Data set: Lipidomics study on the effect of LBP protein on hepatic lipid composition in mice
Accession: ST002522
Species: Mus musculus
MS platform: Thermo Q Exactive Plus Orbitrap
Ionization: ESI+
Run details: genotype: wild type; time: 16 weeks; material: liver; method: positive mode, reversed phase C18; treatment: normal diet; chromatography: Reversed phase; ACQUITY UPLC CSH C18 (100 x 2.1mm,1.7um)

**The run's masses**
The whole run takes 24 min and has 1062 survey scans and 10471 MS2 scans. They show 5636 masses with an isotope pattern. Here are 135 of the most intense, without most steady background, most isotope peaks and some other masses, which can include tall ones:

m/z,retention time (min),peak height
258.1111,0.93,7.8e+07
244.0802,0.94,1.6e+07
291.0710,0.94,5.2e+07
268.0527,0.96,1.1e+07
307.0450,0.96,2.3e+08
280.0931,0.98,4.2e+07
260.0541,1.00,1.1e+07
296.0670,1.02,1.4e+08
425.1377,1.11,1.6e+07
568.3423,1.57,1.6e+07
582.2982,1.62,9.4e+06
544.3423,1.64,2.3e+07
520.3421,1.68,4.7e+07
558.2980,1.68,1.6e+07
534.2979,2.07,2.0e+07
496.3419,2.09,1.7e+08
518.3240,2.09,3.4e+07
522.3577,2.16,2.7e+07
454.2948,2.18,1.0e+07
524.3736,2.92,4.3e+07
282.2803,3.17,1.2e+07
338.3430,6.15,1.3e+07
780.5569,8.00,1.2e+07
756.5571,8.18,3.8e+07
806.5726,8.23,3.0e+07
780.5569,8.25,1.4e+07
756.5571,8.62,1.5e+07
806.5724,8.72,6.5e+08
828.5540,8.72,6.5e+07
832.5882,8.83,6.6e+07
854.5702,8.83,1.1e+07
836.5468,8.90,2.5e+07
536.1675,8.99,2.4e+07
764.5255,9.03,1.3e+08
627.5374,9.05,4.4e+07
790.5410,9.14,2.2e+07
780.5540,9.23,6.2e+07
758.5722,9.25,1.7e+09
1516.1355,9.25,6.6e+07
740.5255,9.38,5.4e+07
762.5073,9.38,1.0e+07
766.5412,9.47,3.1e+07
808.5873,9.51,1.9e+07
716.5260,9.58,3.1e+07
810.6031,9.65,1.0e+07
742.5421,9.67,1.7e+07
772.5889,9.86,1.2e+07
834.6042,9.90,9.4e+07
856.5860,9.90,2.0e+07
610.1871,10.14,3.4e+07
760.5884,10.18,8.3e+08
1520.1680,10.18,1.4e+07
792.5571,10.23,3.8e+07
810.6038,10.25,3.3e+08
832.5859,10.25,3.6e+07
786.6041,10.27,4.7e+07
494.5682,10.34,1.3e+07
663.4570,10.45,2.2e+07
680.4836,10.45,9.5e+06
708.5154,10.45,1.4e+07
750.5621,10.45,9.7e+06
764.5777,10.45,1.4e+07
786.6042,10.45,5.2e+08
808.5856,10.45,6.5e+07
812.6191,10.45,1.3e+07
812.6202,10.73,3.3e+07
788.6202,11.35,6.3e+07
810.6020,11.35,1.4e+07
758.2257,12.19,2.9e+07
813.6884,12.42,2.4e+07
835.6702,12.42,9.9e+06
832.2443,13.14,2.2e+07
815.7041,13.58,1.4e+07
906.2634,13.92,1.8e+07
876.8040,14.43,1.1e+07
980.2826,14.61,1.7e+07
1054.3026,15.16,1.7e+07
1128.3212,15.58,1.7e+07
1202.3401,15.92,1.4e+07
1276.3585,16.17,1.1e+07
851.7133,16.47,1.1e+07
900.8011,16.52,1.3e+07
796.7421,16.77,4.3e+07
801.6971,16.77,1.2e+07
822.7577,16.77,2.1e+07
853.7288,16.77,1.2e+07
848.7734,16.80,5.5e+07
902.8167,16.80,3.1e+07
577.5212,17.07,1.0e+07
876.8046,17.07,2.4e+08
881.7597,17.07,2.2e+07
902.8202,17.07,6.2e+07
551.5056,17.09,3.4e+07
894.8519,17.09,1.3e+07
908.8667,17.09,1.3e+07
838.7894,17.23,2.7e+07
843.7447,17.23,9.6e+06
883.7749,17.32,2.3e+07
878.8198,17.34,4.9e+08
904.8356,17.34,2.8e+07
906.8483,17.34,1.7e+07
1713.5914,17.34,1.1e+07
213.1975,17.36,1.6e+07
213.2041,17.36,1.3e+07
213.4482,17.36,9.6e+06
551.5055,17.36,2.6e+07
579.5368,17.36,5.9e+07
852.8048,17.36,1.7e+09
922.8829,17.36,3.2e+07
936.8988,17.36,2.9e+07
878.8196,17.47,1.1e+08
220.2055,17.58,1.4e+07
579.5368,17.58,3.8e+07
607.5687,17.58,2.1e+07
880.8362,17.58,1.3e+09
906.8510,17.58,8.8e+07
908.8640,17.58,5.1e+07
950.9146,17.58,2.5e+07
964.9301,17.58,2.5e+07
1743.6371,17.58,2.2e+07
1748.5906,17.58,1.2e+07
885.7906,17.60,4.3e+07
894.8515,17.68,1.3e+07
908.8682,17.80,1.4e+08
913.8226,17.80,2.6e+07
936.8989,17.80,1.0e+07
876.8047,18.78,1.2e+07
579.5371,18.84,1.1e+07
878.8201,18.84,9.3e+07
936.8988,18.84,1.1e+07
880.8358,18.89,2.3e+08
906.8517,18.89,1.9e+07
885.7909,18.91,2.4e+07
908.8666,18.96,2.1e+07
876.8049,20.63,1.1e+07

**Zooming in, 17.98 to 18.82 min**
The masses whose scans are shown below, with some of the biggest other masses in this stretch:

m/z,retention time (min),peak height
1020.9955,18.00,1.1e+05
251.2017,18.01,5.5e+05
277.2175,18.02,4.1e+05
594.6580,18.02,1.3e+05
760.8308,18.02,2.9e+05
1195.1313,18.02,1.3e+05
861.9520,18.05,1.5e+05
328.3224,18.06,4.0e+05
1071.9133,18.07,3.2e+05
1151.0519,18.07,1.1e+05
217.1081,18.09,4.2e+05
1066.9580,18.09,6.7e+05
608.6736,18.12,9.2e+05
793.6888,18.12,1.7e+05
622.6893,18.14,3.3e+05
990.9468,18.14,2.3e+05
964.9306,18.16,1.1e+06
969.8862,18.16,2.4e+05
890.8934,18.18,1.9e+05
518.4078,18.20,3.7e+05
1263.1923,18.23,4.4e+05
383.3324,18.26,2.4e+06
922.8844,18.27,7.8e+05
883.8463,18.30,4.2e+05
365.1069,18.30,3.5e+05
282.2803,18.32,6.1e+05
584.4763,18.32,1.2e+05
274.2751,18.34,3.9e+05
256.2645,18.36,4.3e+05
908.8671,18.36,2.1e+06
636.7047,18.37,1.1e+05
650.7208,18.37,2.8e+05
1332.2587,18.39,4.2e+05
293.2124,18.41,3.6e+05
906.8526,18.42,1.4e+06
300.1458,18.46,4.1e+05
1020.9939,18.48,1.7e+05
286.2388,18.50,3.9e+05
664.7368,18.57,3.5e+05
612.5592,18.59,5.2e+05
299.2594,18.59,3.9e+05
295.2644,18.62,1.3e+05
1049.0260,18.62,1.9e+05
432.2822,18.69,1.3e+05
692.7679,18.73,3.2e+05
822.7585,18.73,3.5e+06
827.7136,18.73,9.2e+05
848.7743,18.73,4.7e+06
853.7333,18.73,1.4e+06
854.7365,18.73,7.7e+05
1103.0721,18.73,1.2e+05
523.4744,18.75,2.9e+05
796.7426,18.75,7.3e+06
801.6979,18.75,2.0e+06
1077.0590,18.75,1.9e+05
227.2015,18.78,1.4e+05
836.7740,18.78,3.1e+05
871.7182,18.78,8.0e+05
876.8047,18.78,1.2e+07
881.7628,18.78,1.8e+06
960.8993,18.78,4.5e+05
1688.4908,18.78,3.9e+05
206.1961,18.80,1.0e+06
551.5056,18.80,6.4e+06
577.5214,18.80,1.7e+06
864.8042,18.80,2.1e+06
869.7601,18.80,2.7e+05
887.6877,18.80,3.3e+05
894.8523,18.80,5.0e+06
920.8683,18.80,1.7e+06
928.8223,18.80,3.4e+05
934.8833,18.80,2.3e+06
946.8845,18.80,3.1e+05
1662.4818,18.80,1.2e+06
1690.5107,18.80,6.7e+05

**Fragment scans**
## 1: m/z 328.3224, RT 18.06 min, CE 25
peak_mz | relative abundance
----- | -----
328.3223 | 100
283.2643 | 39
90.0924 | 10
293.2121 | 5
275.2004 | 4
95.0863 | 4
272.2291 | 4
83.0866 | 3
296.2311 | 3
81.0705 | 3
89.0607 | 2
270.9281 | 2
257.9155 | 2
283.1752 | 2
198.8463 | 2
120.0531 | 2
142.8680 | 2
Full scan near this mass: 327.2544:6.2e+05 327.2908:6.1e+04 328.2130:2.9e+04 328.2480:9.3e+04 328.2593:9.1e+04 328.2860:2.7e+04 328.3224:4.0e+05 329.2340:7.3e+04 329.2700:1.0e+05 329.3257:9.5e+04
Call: Composition C20H42NO2+; not identified further.

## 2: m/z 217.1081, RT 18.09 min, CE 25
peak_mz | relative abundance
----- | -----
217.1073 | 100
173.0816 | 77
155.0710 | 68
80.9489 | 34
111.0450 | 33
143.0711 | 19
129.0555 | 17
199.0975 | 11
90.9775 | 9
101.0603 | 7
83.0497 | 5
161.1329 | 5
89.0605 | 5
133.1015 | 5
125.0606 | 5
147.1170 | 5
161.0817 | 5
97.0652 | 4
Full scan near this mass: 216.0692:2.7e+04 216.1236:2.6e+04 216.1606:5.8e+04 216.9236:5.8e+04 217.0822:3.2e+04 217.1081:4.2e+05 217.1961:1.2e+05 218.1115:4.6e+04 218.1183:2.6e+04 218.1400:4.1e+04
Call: Precursor loses H2O to 199.0975. By mass alone: 143.0711 C7H11O3+, 129.0555 C6H9O3+, 125.0606 C7H9O2+, 111.0450 C6H7O2+, 101.0603 C5H9O2+, 97.0652 C6H9O+, 89.0605 C4H9O2+, 83.0497 C5H7O+. No confident formula. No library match.

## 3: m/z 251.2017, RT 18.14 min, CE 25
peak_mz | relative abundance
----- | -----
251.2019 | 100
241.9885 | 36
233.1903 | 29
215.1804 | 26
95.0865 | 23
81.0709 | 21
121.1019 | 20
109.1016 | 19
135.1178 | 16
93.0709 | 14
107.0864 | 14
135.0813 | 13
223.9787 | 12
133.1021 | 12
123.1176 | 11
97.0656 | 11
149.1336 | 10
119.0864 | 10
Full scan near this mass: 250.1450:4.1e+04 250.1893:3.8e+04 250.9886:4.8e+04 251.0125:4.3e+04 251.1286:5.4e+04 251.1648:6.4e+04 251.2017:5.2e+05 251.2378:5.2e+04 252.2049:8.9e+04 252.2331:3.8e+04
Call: Composition C16H27O2+; not identified further.
Peak formulas, by exact mass:
- 251.2019 = C16H27O2+ (precursor)
- 215.1804 = C16H23+ (2 H2O lost)
- 149.1336 = C11H17+
- 135.1178 = C10H15+
- 135.0813 = C9H11O+
- 133.1021 = C10H13+
- 123.1176 = C9H15+
- 121.1019 = C9H13+
- 119.0864 = C9H11+
- 109.1016 = C8H13+
- 107.0864 = C8H11+
- 97.0656 = C6H9O+
- 95.0865 = C7H11+
- 93.0709 = C7H9+
- 81.0709 = C6H9+

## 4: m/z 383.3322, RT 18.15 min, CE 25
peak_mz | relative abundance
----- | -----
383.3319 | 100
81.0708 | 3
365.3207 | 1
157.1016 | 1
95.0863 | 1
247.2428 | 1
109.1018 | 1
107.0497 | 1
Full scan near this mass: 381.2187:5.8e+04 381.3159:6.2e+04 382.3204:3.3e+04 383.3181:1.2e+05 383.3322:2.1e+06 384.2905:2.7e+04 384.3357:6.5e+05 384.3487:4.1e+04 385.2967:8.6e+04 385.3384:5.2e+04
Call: [M+H]+ of C27H42O; best candidate, uncertain: 3,5-cholestadien-7-one, CC(C)CCCC(C)C1CCC2C3C(=O)C=C4C=CCCC4(C)C3CCC12C. Likely class: Steroids and steroid derivatives.
Possible structures (probability):
- 3,5-cholestadien-7-one, CC(C)CCCC(C)C1CCC2C3C(=O)C=C4C=CCCC4(C)C3CCC12C as [M+H]+, p=0.51
- CC(C)CCCC(C)C1CCC2C3=CC=C4CC(=O)CCC4(C)C3CCC21C as [M+H]+, p=0.13
- 7-Oxocholesterol, CC(C)CCCC(C)C1CCC2C3C(=O)C=C4CC(O)CCC4(C)C3CCC12C as [M+H-H2O]+, p=0.04
- CC(C)CCCC(C)C1CCC2C3C(C=O)=C4C=CCCC4(C)C3CCC12C as [M+H]+, p=0.04
- other, p=0.28
Peak formulas, by exact mass:
- 383.3319 = C27H43O+ (precursor)
- 157.1016 = C12H13+
- 109.1018 = C8H13+
- 107.0497 = C7H7O+
- 95.0863 = C7H11+
- 81.0708 = C6H9+

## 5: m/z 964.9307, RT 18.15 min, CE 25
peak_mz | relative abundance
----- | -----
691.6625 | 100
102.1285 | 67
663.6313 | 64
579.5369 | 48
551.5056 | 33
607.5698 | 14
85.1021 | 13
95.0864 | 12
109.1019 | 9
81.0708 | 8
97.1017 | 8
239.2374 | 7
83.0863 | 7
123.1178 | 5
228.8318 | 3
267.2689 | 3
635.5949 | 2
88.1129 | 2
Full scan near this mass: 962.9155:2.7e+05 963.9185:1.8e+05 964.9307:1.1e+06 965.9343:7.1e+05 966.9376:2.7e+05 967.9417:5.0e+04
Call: Composition C61H122NO6+; not identified further.

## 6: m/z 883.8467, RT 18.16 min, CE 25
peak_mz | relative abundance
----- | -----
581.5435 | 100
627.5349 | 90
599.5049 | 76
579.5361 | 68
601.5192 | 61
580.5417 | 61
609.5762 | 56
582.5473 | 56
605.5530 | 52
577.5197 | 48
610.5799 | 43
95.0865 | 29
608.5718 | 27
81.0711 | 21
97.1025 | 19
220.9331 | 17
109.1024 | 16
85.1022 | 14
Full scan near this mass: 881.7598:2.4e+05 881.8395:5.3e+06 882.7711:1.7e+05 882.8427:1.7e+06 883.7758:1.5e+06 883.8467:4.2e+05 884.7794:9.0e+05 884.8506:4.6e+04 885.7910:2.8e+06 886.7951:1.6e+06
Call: By mass alone: 109.1024 C8H13+, 97.1025 C7H13+, 95.0865 C7H11+, 85.1022 C6H13+, 81.0711 C6H9+. No confident formula. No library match. The spectrum may be mixed.

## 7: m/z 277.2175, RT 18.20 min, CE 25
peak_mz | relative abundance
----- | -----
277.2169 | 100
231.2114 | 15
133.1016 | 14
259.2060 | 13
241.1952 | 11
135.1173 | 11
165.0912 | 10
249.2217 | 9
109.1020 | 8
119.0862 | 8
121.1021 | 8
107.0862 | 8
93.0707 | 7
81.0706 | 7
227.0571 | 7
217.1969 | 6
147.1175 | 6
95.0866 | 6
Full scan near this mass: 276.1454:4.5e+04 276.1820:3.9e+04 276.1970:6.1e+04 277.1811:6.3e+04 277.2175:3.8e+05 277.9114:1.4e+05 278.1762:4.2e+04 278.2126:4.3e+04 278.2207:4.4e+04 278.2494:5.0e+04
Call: Precursor loses C2H4O2 to 217.1969. By mass alone: 121.1021 C9H13+, 119.0862 C9H11+, 109.1020 C8H13+, 107.0862 C8H11+, 95.0866 C7H11+, 93.0707 C7H9+, 81.0706 C6H9+. No confident formula. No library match.

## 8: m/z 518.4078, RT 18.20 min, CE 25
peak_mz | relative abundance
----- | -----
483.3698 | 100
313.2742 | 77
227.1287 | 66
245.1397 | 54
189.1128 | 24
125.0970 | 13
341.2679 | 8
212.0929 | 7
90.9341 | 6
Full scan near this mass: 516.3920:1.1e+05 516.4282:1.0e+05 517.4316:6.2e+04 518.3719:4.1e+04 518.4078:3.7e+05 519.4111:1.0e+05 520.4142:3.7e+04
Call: Composition C28H56NO7+; not identified further.

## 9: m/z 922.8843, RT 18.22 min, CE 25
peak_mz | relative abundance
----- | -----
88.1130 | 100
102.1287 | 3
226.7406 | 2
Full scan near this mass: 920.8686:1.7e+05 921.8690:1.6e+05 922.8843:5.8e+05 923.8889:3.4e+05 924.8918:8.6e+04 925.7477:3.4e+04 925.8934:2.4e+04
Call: Composition C58H116NO6+; not identified further. Likely class: Glycerolipids.

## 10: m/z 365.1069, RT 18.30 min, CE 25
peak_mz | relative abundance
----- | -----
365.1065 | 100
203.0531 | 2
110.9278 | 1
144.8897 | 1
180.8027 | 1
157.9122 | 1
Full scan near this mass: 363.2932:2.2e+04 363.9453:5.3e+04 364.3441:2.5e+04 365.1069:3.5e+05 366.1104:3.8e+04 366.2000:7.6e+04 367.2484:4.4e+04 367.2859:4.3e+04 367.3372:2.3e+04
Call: Best ion formula, uncertain: C12H22NaO11+.

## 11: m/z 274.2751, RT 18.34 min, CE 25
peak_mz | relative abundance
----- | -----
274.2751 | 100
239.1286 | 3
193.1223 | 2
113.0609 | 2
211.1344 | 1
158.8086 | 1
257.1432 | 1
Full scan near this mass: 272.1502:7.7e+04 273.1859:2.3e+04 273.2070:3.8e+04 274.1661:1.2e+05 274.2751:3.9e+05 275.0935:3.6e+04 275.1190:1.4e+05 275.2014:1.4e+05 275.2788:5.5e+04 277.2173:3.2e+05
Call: Best ion formula, uncertain: C16H36NO2+.

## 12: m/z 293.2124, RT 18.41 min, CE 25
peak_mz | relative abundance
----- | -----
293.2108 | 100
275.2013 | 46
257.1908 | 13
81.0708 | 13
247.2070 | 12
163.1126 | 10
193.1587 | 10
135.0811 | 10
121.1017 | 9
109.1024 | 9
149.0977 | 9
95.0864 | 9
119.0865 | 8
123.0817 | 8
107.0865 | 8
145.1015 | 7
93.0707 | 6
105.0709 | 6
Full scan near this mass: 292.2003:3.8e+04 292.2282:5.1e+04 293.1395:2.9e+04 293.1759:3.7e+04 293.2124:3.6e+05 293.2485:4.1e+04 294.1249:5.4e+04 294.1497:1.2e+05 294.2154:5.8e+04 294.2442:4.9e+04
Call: Precursor loses CH2O2 to 247.2070. By mass alone: 149.0977 C10H13O+, 123.0817 C8H11O+, 121.1017 C9H13+, 119.0865 C9H11+, 109.1024 C8H13+, 107.0865 C8H11+, 105.0709 C8H9+, 95.0864 C7H11+, 93.0707 C7H9+, 81.0708 C6H9+. No confident formula. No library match.

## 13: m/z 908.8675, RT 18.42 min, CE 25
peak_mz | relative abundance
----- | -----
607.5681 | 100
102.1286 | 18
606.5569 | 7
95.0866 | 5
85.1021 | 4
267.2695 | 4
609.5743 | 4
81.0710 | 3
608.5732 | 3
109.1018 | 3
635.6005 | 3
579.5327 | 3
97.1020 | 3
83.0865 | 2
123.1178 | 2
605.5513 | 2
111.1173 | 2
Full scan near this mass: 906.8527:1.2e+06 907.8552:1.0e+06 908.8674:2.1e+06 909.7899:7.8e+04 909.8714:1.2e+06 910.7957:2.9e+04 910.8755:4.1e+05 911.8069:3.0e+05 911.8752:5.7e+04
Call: Composition C57H114NO6+; not identified further.

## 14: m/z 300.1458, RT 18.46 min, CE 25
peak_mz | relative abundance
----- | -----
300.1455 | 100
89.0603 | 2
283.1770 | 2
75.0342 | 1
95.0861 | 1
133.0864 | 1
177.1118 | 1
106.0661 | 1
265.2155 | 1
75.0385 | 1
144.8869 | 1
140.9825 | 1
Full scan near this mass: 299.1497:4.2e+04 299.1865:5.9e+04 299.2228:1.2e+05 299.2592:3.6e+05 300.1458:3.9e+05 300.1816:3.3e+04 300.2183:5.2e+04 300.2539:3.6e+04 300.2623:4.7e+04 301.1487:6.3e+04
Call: Best ion formula, uncertain: C14H22NO6+. This spectrum alone may not be enough to confirm it.

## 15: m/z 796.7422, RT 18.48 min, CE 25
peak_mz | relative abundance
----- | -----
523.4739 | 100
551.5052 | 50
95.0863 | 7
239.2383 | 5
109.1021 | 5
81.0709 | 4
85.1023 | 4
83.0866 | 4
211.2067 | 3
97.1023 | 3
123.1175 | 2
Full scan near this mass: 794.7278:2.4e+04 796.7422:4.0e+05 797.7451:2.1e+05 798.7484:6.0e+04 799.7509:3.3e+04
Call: triacylglycerol; TG 46:0; C49H94O6; [M+NH4]+.
Peak formulas, by exact mass:
- 239.2383 = C16H31O+
- 109.1021 = C8H13+
- 95.0863 = C7H11+

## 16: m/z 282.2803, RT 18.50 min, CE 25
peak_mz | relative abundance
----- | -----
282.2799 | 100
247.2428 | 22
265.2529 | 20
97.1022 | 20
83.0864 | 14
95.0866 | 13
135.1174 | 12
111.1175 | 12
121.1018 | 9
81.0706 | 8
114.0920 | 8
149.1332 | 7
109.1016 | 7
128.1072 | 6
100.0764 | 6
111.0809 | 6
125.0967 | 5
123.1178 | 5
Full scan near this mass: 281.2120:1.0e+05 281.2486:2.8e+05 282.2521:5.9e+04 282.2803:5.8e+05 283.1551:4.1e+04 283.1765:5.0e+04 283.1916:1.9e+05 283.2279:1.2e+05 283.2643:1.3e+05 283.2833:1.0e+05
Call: Composition C18H36NO+; not identified further. Likely class: Fatty Acyls.
Peak formulas, by exact mass:
- 282.2799 = C18H36NO+ (precursor)
- 149.1332 = C11H17+
- 135.1174 = C10H15+
- 128.1072 = C7H14NO+
- 125.0967 = C8H13O+
- 123.1178 = C9H15+
- 121.1018 = C9H13+
- 114.0920 = C6H12NO+
- 111.1175 = C8H15+
- 111.0809 = C7H11O+
- 109.1016 = C8H13+
- 100.0764 = C5H10NO+
- 97.1022 = C7H13+
- 95.0866 = C7H11+
- 83.0864 = C6H11+
- 81.0706 = C6H9+

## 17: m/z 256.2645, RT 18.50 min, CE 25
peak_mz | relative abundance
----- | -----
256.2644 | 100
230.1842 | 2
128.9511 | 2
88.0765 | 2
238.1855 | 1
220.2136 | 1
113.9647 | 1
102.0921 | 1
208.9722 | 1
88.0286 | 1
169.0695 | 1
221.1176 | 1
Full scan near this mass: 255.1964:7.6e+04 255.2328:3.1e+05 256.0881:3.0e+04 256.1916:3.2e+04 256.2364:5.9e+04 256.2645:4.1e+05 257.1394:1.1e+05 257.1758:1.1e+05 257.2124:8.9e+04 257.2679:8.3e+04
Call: Composition C16H34NO+; not identified further. This scan alone may not settle the call.

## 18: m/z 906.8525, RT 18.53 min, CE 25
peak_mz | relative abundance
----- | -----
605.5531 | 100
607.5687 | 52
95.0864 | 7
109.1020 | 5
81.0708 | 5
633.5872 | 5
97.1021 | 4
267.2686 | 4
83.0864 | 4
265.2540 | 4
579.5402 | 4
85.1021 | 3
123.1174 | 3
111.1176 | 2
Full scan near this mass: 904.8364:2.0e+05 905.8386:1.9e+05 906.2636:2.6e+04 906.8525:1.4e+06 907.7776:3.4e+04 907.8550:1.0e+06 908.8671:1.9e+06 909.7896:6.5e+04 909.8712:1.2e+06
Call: [M+NH4]+ of TG 54:1, C57H108O6 (rule-based lipid annotation).
Peak formulas, by exact mass:
- 633.5872 = C41H77O4+
- 109.1020 = C8H13+
- 97.1021 = C7H13+
- 95.0864 = C7H11+
- 81.0708 = C6H9+

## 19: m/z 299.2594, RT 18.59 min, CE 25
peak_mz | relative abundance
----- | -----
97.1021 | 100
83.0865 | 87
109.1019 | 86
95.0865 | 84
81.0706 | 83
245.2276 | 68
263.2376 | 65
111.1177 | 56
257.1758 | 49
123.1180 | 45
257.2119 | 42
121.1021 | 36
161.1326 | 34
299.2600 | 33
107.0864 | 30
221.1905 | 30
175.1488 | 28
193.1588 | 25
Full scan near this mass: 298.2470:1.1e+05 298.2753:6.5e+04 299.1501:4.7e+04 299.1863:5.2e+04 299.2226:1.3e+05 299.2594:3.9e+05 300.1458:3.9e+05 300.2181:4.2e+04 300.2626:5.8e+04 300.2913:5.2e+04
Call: Likely formula C18H34O3 ([M+H]+, ion C18H35O3+).
Possible structures for C18H34O3 [M+H]+ (probability):
- FA 18:1+1O, CCCCCCCCC1OC1CCCCCCCC(=O)O, p=0.07
- 10-Oxooctadecanoic acid, CCCCCCCCC(=O)CCCCCCCCC(=O)O, p=0.05
- 12-Oxooctadecanoic acid, CCCCCCC(=O)CCCCCCCCCCC(=O)O, p=0.04
- other, p=0.84
Peak formulas, by exact mass:
- 299.2600 = C18H35O3+ (precursor)
- 245.2276 = C18H29+ (3 H2O lost)
- 123.1180 = C9H15+
- 121.1021 = C9H13+
- 111.1177 = C8H15+
- 109.1019 = C8H13+
- 107.0864 = C8H11+
- 97.1021 = C7H13+
- 95.0865 = C7H11+
- 83.0865 = C6H11+
- 81.0706 = C6H9+

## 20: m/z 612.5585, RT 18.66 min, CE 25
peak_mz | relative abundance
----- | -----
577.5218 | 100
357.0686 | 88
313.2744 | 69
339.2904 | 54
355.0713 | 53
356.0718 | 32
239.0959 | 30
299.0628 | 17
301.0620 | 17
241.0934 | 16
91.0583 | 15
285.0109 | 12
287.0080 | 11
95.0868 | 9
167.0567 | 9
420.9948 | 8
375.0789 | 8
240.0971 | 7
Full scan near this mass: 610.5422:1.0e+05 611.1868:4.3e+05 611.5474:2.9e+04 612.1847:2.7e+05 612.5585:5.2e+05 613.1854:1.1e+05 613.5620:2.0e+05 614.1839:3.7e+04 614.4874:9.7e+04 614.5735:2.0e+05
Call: Composition C37H74NO5+; not identified further.

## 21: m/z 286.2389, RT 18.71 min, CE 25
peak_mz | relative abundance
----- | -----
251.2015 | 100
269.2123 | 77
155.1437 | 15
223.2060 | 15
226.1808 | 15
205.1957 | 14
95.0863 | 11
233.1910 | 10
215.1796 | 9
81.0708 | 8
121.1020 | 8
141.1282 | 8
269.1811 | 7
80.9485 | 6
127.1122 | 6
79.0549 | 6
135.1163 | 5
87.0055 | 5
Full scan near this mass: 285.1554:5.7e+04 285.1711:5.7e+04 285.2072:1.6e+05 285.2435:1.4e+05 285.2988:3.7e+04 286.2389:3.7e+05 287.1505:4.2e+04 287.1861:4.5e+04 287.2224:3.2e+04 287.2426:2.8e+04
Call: Likely formula C16H28O3 ([M+NH4]+, ion C16H32NO3+).

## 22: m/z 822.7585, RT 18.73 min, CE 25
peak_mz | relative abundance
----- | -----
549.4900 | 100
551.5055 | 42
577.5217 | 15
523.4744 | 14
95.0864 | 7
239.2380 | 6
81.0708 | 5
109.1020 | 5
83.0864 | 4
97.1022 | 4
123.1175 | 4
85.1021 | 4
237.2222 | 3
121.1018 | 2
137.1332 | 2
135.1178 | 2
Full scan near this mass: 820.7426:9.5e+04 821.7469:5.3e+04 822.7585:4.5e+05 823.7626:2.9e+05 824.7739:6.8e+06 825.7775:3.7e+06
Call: triacylglycerol; TG 48:1; C51H96O6; [M+NH4]+. Only the total of carbons and double bonds is known.
Peak formulas, by exact mass:
- 239.2380 = C16H31O+
- 109.1020 = C8H13+
- 95.0864 = C7H11+
- 83.0864 = C6H11+
- 81.0708 = C6H9+

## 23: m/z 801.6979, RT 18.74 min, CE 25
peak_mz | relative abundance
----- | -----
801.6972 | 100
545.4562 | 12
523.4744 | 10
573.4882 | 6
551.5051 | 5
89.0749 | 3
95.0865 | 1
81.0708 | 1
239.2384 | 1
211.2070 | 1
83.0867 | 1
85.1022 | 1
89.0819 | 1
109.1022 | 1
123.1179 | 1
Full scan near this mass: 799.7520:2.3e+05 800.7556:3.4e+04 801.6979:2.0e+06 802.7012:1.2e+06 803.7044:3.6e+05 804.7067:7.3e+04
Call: This mass peaks at the same time as that of scan 15, and together they fit one molecule, C49H94O6, as [M+NH4]+ there and [M+Na]+ here. So this ion is probably C49H94NaO6+.
Peak formulas, by exact mass:
- 801.6972 = C49H94NaO6+ (precursor)
- 573.4882 = C35H66NaO4+
- 551.5051 = C33H68NaO4+
- 523.4744 = C31H64NaO4+
- 239.2384 = C16H31O+
- 211.2070 = C14H27O+
- 123.1179 = C9H15+
- 109.1022 = C8H13+
- 95.0865 = C7H11+
- 85.1022 = C6H13+
- 83.0867 = C6H11+
- 81.0708 = C6H9+

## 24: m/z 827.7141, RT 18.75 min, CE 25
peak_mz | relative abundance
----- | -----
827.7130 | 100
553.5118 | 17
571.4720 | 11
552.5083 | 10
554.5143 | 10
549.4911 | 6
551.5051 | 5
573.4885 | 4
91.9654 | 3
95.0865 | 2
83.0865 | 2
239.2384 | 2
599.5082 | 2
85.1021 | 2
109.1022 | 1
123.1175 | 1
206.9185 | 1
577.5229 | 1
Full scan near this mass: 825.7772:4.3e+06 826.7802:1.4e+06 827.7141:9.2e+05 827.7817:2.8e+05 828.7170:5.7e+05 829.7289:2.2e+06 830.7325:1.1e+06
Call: Comes out with scan 22, and the two masses fit one molecule, C51H96O6, as [M+NH4]+ there and [M+Na]+ here. That would make the ion C51H96NaO6+.

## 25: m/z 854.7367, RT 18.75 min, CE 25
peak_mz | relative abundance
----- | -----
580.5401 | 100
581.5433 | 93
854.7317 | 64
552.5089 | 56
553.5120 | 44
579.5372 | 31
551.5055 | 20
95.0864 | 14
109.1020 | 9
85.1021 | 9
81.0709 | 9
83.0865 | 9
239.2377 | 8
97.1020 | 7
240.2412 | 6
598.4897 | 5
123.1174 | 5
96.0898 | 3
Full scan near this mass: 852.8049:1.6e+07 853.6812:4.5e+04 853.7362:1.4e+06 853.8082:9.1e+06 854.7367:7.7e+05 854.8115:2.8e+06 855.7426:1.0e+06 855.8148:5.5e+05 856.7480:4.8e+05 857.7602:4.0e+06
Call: By mass alone: 123.1174 C9H15+, 109.1020 C8H13+, 97.1020 C7H13+, 95.0864 C7H11+, 85.1021 C6H13+, 83.0865 C6H11+, 81.0709 C6H9+. No confident formula. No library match. The spectrum may be mixed.

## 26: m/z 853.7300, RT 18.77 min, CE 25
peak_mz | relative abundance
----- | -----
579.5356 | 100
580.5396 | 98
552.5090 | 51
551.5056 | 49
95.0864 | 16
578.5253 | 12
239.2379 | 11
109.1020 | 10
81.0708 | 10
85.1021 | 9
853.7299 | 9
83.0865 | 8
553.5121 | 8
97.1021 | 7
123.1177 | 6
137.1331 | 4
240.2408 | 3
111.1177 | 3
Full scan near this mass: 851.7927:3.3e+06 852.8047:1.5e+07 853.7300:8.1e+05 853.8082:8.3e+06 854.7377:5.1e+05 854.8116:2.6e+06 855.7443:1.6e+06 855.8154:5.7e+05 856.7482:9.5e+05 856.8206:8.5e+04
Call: Best ion formula, uncertain: C53H98NaO6+.
Peak formulas, by exact mass:
- 853.7299 = C53H98NaO6+ (precursor)
- 579.5356 = C35H72NaO4+
- 551.5056 = C33H68NaO4+
- 123.1177 = C9H15+
- 109.1020 = C8H13+
- 97.1021 = C7H13+
- 95.0864 = C7H11+
- 85.1021 = C6H13+
- 83.0865 = C6H11+
- 81.0708 = C6H9+

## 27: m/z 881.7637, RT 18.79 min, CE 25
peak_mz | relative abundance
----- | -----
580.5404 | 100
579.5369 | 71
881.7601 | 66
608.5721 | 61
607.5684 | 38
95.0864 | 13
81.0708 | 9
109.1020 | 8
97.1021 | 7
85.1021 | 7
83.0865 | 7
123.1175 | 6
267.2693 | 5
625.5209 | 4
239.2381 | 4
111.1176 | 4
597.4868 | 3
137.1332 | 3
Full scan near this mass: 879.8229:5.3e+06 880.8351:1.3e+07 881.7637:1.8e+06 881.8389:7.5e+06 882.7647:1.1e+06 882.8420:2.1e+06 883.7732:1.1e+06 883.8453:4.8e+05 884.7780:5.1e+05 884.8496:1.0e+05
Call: Composition C55H102NaO6+; not identified further. The spectrum may be mixed.

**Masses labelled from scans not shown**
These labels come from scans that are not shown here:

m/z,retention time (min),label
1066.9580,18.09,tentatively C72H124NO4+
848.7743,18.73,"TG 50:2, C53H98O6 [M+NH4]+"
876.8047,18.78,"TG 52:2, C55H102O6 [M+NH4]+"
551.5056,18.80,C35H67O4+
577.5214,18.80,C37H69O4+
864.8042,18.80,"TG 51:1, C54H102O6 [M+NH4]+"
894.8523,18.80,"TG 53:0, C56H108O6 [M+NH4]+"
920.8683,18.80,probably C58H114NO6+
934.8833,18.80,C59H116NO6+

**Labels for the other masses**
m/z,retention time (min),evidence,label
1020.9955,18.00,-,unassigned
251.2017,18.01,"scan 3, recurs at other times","C16H27O2+ (perhaps background, or a peak's tail)"
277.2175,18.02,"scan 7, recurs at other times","unassigned (perhaps background, or a peak's tail)"
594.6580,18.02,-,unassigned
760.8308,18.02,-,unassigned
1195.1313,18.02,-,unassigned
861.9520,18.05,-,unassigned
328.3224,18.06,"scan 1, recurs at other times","probably C20H42NO2+ (perhaps background, or a peak's tail)"
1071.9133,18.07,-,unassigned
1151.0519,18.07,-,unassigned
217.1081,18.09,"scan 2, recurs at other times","unassigned (perhaps background, or a peak's tail)"
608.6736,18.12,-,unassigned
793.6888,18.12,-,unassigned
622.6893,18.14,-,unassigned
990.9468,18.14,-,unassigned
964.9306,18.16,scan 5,probably C61H122NO6+
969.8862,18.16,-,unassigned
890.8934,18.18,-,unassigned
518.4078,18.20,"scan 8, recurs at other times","probably C28H56NO7+ (perhaps background, or a peak's tail)"
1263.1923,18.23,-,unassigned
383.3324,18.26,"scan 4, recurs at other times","tentatively 3,5-cholestadien-7-one, C27H42O [M+H]+ (perhaps background, or a peak's tail)"
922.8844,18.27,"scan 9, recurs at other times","C58H116NO6+ (perhaps background, or a peak's tail)"
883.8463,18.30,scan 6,unassigned
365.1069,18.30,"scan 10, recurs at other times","tentatively C12H22NaO11+ (perhaps background, or a peak's tail)"
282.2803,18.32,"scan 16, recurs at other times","C18H36NO+ (perhaps background, or a peak's tail)"
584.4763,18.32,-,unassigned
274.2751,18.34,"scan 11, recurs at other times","tentatively C16H36NO2+ (perhaps background, or a peak's tail)"
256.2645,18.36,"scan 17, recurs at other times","probably C16H34NO+ (perhaps background, or a peak's tail)"
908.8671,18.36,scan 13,probably C57H114NO6+
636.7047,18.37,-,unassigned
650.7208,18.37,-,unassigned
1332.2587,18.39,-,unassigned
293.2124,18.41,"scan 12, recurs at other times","unassigned (perhaps background, or a peak's tail)"
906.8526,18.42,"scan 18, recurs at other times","TG 54:1, C57H108O6 [M+NH4]+ (perhaps background, or a peak's tail)"
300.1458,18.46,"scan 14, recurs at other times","tentatively C14H22NO6+ (perhaps background, or a peak's tail)"
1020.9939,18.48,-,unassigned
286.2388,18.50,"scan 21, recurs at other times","probably C16H28O3 [M+NH4]+ (perhaps background, or a peak's tail)"
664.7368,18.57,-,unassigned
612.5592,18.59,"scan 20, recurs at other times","probably C37H74NO5+ (perhaps background, or a peak's tail)"
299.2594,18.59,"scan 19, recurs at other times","probably C18H34O3 [M+H]+ (perhaps background, or a peak's tail)"
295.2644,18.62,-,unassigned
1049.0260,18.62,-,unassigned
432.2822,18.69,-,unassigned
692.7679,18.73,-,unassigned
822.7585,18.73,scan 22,"TG 48:1, C51H96O6 [M+NH4]+"
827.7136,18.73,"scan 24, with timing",probably [M+Na]+ of the molecule that gives 822.7585 (TG 48:1)
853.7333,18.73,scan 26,tentatively C53H98NaO6+
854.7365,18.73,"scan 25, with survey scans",probably an isotope peak of 853.7333
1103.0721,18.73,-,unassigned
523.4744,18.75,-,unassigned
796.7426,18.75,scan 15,"TG 46:0, C49H94O6 [M+NH4]+"
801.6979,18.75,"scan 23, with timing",probably [M+Na]+ of the molecule that gives 796.7426 (TG 46:0)
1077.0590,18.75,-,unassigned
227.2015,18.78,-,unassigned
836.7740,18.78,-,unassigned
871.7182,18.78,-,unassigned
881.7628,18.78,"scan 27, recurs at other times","probably C55H102NaO6+ (the spectrum may be mixed) (perhaps background, or a peak's tail)"
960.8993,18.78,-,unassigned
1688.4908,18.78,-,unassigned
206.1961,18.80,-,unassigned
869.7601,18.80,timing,probably [M+Na]+ of the molecule that gives 864.8042 (TG 51:1)
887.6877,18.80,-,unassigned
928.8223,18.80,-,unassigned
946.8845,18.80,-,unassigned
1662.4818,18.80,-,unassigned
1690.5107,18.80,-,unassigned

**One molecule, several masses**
- At 18.73 min, 2 masses probably come from one molecule, TG 48:1 (C51H96O6): 822.7585 [M+NH4]+ and 827.7136 [M+Na]+.
- At 18.75 min, 2 masses probably come from one molecule, TG 46:0 (C49H94O6): 796.7426 [M+NH4]+ and 801.6979 [M+Na]+.
- At 18.80 min, 2 masses probably come from one molecule, TG 51:1 (C54H102O6): 864.8042 [M+NH4]+ and 869.7601 [M+Na]+.